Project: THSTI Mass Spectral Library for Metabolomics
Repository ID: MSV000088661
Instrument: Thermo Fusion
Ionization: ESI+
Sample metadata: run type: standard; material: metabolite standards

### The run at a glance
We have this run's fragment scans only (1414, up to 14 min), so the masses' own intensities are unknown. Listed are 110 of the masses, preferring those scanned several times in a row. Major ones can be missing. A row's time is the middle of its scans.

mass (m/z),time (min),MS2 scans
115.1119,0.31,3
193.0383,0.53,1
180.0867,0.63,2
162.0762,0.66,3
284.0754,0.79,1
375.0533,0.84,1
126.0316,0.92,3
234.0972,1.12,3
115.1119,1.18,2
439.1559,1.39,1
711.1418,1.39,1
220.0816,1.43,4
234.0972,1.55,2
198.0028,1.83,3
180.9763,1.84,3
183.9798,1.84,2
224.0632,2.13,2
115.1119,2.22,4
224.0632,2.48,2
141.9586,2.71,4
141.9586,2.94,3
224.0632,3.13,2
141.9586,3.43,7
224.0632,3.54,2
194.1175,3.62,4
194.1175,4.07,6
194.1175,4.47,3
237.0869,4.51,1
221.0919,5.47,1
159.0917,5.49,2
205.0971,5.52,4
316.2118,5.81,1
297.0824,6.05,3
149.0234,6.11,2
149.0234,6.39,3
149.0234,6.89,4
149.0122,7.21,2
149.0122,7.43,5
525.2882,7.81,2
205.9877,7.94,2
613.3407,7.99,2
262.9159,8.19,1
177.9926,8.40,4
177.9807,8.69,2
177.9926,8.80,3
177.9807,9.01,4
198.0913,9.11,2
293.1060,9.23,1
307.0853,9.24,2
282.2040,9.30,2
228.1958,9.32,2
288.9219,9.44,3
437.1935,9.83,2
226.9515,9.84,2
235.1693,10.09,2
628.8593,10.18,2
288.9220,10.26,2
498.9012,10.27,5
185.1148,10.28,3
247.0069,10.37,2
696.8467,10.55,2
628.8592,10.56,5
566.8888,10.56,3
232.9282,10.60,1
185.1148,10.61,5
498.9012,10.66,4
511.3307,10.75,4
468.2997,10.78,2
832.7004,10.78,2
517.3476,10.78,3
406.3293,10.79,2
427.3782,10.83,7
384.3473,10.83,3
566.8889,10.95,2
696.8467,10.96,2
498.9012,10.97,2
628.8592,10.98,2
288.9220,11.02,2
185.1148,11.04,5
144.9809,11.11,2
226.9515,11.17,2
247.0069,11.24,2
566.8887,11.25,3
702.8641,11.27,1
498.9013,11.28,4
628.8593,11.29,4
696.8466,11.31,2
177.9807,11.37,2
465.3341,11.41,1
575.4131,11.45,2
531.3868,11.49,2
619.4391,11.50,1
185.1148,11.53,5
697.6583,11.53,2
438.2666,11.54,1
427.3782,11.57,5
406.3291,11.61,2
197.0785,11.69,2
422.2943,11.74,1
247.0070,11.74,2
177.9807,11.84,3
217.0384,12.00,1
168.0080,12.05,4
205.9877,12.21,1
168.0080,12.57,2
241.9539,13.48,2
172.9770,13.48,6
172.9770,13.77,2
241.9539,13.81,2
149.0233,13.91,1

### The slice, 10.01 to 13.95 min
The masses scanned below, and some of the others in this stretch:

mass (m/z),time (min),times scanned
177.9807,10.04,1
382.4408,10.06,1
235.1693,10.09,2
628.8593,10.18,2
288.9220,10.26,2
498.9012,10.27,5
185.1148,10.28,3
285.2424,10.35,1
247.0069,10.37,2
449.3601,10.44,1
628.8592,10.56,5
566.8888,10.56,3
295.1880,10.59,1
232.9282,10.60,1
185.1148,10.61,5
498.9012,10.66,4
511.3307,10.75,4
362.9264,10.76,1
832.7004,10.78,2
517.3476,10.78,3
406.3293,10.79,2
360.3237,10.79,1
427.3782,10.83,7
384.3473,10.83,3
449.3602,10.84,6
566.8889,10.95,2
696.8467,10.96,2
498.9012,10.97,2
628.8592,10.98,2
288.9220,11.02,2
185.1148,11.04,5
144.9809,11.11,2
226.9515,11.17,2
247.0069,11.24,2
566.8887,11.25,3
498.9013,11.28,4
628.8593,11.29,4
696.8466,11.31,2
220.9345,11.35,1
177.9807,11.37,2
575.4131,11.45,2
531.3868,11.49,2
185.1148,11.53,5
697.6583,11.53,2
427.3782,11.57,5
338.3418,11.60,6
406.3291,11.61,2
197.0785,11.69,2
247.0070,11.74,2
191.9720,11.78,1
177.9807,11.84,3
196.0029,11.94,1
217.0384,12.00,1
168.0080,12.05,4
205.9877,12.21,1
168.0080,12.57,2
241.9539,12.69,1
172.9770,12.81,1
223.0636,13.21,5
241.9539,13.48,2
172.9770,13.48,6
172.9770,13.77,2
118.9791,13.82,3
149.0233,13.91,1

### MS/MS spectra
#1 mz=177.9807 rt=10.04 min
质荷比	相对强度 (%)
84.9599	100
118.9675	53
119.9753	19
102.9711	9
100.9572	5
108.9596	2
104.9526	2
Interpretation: Reads as inorganic or metal-containing ion. Estimated probability 0.80.

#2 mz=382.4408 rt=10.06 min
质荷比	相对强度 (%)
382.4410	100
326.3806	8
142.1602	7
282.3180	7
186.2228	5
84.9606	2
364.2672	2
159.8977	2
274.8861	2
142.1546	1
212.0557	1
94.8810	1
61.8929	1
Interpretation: The ion is C26H56N+. This scan alone may not settle the call.

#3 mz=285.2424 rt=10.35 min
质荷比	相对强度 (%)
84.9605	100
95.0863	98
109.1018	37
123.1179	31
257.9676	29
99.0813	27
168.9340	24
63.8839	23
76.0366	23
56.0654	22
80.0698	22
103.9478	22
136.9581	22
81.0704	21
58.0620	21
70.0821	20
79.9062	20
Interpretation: The ion is C17H33O3+. Much of the strong signal is not assigned to this ion.

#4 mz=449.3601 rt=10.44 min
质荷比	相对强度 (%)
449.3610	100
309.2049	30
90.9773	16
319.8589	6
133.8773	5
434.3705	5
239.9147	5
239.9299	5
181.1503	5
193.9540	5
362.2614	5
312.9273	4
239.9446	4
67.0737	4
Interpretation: The ion is C26H50NaO4+. This scan alone may not settle the call.

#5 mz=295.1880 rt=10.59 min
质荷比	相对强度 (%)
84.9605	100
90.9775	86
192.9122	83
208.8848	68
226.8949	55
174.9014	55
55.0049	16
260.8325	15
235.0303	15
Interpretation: Reads as inorganic or metal-containing ion. Estimated probability 0.80.

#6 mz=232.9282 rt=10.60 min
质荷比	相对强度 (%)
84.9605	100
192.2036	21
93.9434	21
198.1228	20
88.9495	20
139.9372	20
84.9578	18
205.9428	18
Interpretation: Reads as inorganic or metal-containing ion. Estimated probability 0.65.

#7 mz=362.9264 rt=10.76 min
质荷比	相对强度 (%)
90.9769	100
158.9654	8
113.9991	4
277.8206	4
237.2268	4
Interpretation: Reads as salt cluster ion. Estimated probability 0.65.

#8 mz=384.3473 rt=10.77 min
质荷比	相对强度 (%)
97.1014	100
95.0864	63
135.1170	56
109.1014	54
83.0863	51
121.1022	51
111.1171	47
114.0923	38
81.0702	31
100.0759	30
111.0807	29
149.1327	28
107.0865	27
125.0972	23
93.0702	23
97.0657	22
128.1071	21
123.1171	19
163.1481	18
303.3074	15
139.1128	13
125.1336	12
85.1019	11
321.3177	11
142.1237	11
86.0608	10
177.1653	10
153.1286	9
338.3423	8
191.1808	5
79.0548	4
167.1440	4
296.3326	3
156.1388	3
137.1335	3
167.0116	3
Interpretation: C23H46NO3+; most likely C23H45NO3 as [M+H]+. No structure assigned. Estimated probability 0.97. Class: Fatty Acyls.
Fragment ions: 79.0548 C6H7+; 81.0702 C6H9+; 83.0863 C6H11+; 85.1019 C6H13+; 86.0608 C4H8NO+; 93.0702 C7H9+; 95.0864 C7H11+; 97.0657 C6H9O+; 97.1014 C7H13+; 100.0759 C5H10NO+; 107.0865 C8H11+; 109.1014 C8H13+; 111.0807 C7H11O+; 111.1171 C8H15+; 114.0923 C6H12NO+; 121.1022 C9H13+; 123.1171 C9H15+; 125.0972 C8H13O+; 125.1336 C9H17+; 128.1071 C7H14NO+; 135.1170 C10H15+; 139.1128 C9H15O+; 142.1237 C8H16NO+; 149.1327 C11H17+; 153.1286 C10H17O+; 163.1481 C12H19+; 191.1808 C14H23+; 338.3423 C22H44NO+ (CH2O2 lost)
Possible structures for C23H45NO3 [M+H]+ (probability): 23-amino-23-oxotricosanoic acid, NC(=O)CCCCCCCCCCCCCCCCCCCCCC(=O)O 13%; something else 87%

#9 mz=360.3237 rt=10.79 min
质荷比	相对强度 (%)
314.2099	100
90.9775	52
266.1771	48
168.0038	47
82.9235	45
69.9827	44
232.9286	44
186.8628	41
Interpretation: Best ion formula, uncertain: C22H43NNaO+. May be an in-source fragment. Much of the strong signal is not assigned to this ion.

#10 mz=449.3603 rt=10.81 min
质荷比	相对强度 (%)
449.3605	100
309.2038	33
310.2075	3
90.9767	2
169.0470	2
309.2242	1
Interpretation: C26H50NaO4+; most likely C26H50O4 as [M+Na]+. No structure assigned. Estimated probability 0.99.
Fragment ions: 169.0470 C6H10NaO4+; 309.2038 C16H30NaO4+ (C10H20 lost); 449.3605 C26H50NaO4+ precursor
Possible structures for C26H50O4 [M+Na]+ (probability): bis(8-methylnonyl) hexanedioate, CC(C)CCCCCCCOC(=O)CCCCC(=O)OCCCCCCCC(C)C 24%; bis(2-propylheptyl) hexanedioate, CCCCCC(CCC)COC(=O)CCCCC(=O)OCC(CCC)CCCCC 13%; bis(2-ethyloctyl) hexanedioate, CCCCCCC(CC)COC(=O)CCCCC(=O)OCC(CC)CCCCCC 5%; bis(5-methyl-2-propan-2-ylhexyl) hexanedioate, CC(C)CCC(COC(=O)CCCCC(=O)OCC(CCC(C)C)C(C)C)C(C)C 4%; something else 54%

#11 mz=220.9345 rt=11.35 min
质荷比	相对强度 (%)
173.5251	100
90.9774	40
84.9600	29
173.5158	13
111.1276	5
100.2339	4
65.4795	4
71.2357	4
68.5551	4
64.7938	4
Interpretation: Reads as inorganic or metal-containing ion. This scan alone may not settle the call. Estimated probability 0.78.

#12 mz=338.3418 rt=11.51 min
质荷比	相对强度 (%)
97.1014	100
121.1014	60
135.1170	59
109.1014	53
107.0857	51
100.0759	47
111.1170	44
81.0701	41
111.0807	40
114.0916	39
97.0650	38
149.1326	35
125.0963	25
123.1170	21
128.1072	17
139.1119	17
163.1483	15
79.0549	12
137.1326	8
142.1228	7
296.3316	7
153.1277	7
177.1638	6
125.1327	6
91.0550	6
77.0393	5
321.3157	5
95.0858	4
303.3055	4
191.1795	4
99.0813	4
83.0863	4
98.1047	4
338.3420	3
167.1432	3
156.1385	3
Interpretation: Tentative: FA 22:1 amide (C22H43NO, [M+H]+). Belongs to fatty acid amide.
Fragment ions: 95.0858 C7H11+; 97.1014 C7H13+; 100.0759 C5H10NO+; 107.0857 C8H11+; 109.1014 C8H13+; 111.0807 C7H11O+; 114.0916 C6H12NO+; 121.1014 C9H13+; 123.1170 C9H15+; 125.0963 C8H13O+; 128.1072 C7H14NO+; 135.1170 C10H15+; 139.1119 C9H15O+ (C13H29N lost); 149.1326 C11H17+; 163.1483 C12H19+; 296.3316 C20H42N+ (C2H2O lost); 338.3420 C22H44NO+ precursor

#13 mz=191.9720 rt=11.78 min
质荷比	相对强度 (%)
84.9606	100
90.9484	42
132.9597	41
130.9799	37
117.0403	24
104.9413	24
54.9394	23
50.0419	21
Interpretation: Reads as inorganic or metal-containing ion. Estimated probability 0.80.

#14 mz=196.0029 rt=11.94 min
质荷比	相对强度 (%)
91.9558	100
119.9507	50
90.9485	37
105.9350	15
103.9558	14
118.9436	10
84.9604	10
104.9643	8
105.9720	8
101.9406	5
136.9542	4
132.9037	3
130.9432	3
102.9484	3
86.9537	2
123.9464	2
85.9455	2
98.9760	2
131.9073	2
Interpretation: Reads as inorganic or metal-containing ion. Estimated probability 0.80.

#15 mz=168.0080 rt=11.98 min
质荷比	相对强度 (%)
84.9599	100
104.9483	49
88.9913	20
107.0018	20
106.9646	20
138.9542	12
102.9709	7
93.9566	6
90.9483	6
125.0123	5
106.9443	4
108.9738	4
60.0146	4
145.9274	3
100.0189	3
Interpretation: Reads as inorganic or metal-containing ion. Estimated probability 0.80.

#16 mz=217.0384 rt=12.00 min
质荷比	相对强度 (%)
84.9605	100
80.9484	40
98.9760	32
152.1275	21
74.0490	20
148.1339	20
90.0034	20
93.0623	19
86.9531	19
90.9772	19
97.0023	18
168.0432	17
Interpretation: Reads as inorganic or metal-containing ion. This scan alone may not settle the call. Estimated probability 0.78.

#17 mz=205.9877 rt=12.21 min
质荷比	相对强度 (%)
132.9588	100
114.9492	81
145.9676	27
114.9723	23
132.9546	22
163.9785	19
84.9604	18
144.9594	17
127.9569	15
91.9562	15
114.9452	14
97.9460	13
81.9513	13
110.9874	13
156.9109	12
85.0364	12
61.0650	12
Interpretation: Reads as inorganic or metal-containing ion. Estimated probability 0.65.

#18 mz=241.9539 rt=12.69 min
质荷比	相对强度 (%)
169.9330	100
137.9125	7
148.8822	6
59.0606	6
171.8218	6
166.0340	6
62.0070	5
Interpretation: Best ion formula, uncertain: C7H7Cl3NO2+. Estimated probability 0.66.
Fragment ions: 169.9330 C4H3Cl3N+ (C3H4O2 lost)

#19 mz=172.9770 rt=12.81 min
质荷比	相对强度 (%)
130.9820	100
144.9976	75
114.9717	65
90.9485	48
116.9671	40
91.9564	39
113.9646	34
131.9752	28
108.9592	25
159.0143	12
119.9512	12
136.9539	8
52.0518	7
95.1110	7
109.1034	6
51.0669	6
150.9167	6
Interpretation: Reads as inorganic or metal-containing ion. Estimated probability 0.80.

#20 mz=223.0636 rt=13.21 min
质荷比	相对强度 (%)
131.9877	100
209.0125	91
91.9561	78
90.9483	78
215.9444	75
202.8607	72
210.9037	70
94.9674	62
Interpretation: Probably not a sample metabolite as such: iron adduct ion, FeC8H15N4+. Estimated probability 0.61.

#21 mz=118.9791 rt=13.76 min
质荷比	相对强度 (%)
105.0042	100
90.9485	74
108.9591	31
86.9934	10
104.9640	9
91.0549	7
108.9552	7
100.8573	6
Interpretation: Reads as inorganic or metal-containing ion. Estimated probability 0.80.

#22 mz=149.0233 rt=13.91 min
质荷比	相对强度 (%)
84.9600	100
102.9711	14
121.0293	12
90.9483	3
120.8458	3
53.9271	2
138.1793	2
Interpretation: Reads as inorganic or metal-containing ion. This scan alone may not settle the call. Estimated probability 0.78.

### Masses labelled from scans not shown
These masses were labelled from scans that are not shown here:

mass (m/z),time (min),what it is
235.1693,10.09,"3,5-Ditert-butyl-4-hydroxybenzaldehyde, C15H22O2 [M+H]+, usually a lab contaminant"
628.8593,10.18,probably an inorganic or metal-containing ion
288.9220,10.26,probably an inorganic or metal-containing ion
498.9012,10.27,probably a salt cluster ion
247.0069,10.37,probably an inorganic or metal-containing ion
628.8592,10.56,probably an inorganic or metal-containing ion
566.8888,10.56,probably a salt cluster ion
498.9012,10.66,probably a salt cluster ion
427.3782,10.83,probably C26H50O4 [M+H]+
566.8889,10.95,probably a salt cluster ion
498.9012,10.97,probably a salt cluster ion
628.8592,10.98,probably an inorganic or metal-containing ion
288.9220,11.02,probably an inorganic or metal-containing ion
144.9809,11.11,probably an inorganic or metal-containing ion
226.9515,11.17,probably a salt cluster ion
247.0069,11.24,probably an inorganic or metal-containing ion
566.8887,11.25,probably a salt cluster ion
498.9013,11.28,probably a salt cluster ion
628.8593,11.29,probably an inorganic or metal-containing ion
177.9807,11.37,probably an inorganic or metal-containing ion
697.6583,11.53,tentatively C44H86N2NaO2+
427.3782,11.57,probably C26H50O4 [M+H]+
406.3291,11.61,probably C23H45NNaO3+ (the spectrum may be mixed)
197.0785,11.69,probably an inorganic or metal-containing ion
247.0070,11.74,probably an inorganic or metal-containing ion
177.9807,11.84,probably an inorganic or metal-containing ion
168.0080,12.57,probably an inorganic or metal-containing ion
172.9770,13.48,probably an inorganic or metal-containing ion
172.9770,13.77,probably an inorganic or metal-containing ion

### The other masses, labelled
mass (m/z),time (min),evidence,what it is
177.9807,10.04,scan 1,probably an inorganic or metal-containing ion
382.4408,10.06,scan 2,probably C26H56N+
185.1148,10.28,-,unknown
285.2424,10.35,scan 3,probably C17H33O3+ (the spectrum may be mixed)
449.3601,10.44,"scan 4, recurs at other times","probably C26H50NaO4+ (perhaps background, or a peak's tail)"
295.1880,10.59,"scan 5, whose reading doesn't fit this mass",unknown
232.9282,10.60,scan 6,probably an inorganic or metal-containing ion
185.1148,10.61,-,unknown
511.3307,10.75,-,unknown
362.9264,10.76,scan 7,probably a salt cluster ion
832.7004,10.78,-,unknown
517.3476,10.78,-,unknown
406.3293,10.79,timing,probably [M+Na]+ of the molecule that gives 384.3473 (C23H45NO3)
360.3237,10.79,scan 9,tentatively C22H43NNaO+ (the spectrum may be mixed)
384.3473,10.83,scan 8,probably C23H45NO3 [M+H]+
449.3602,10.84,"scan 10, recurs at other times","probably C26H50O4 [M+Na]+ (perhaps background, or a peak's tail)"
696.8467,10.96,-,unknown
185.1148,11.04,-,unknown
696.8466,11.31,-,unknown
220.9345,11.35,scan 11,probably an inorganic or metal-containing ion
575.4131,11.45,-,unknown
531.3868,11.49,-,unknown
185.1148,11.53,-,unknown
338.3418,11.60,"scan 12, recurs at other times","tentatively FA 22:1 amide or an isomer, C22H43NO [M+H]+, usually a lab contaminant (perhaps background, or a peak's tail)"
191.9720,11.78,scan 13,probably an inorganic or metal-containing ion
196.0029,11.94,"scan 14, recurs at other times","probably an inorganic or metal-containing ion (perhaps background, or a peak's tail)"
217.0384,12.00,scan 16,probably an inorganic or metal-containing ion
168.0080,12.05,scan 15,probably an inorganic or metal-containing ion
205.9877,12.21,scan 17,probably an inorganic or metal-containing ion
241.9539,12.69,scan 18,tentatively C7H7Cl3NO2+
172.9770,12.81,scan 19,probably an inorganic or metal-containing ion
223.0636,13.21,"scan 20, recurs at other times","probably an iron adduct ion (perhaps background, or a peak's tail)"
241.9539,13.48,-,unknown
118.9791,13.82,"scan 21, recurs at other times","probably an inorganic or metal-containing ion (perhaps background, or a peak's tail)"
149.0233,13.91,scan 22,probably an inorganic or metal-containing ion

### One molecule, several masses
- At 10.83 min, 2 masses probably come from one molecule, C23H45NO3: 384.3473 [M+H]+ and 406.3293 [M+Na]+.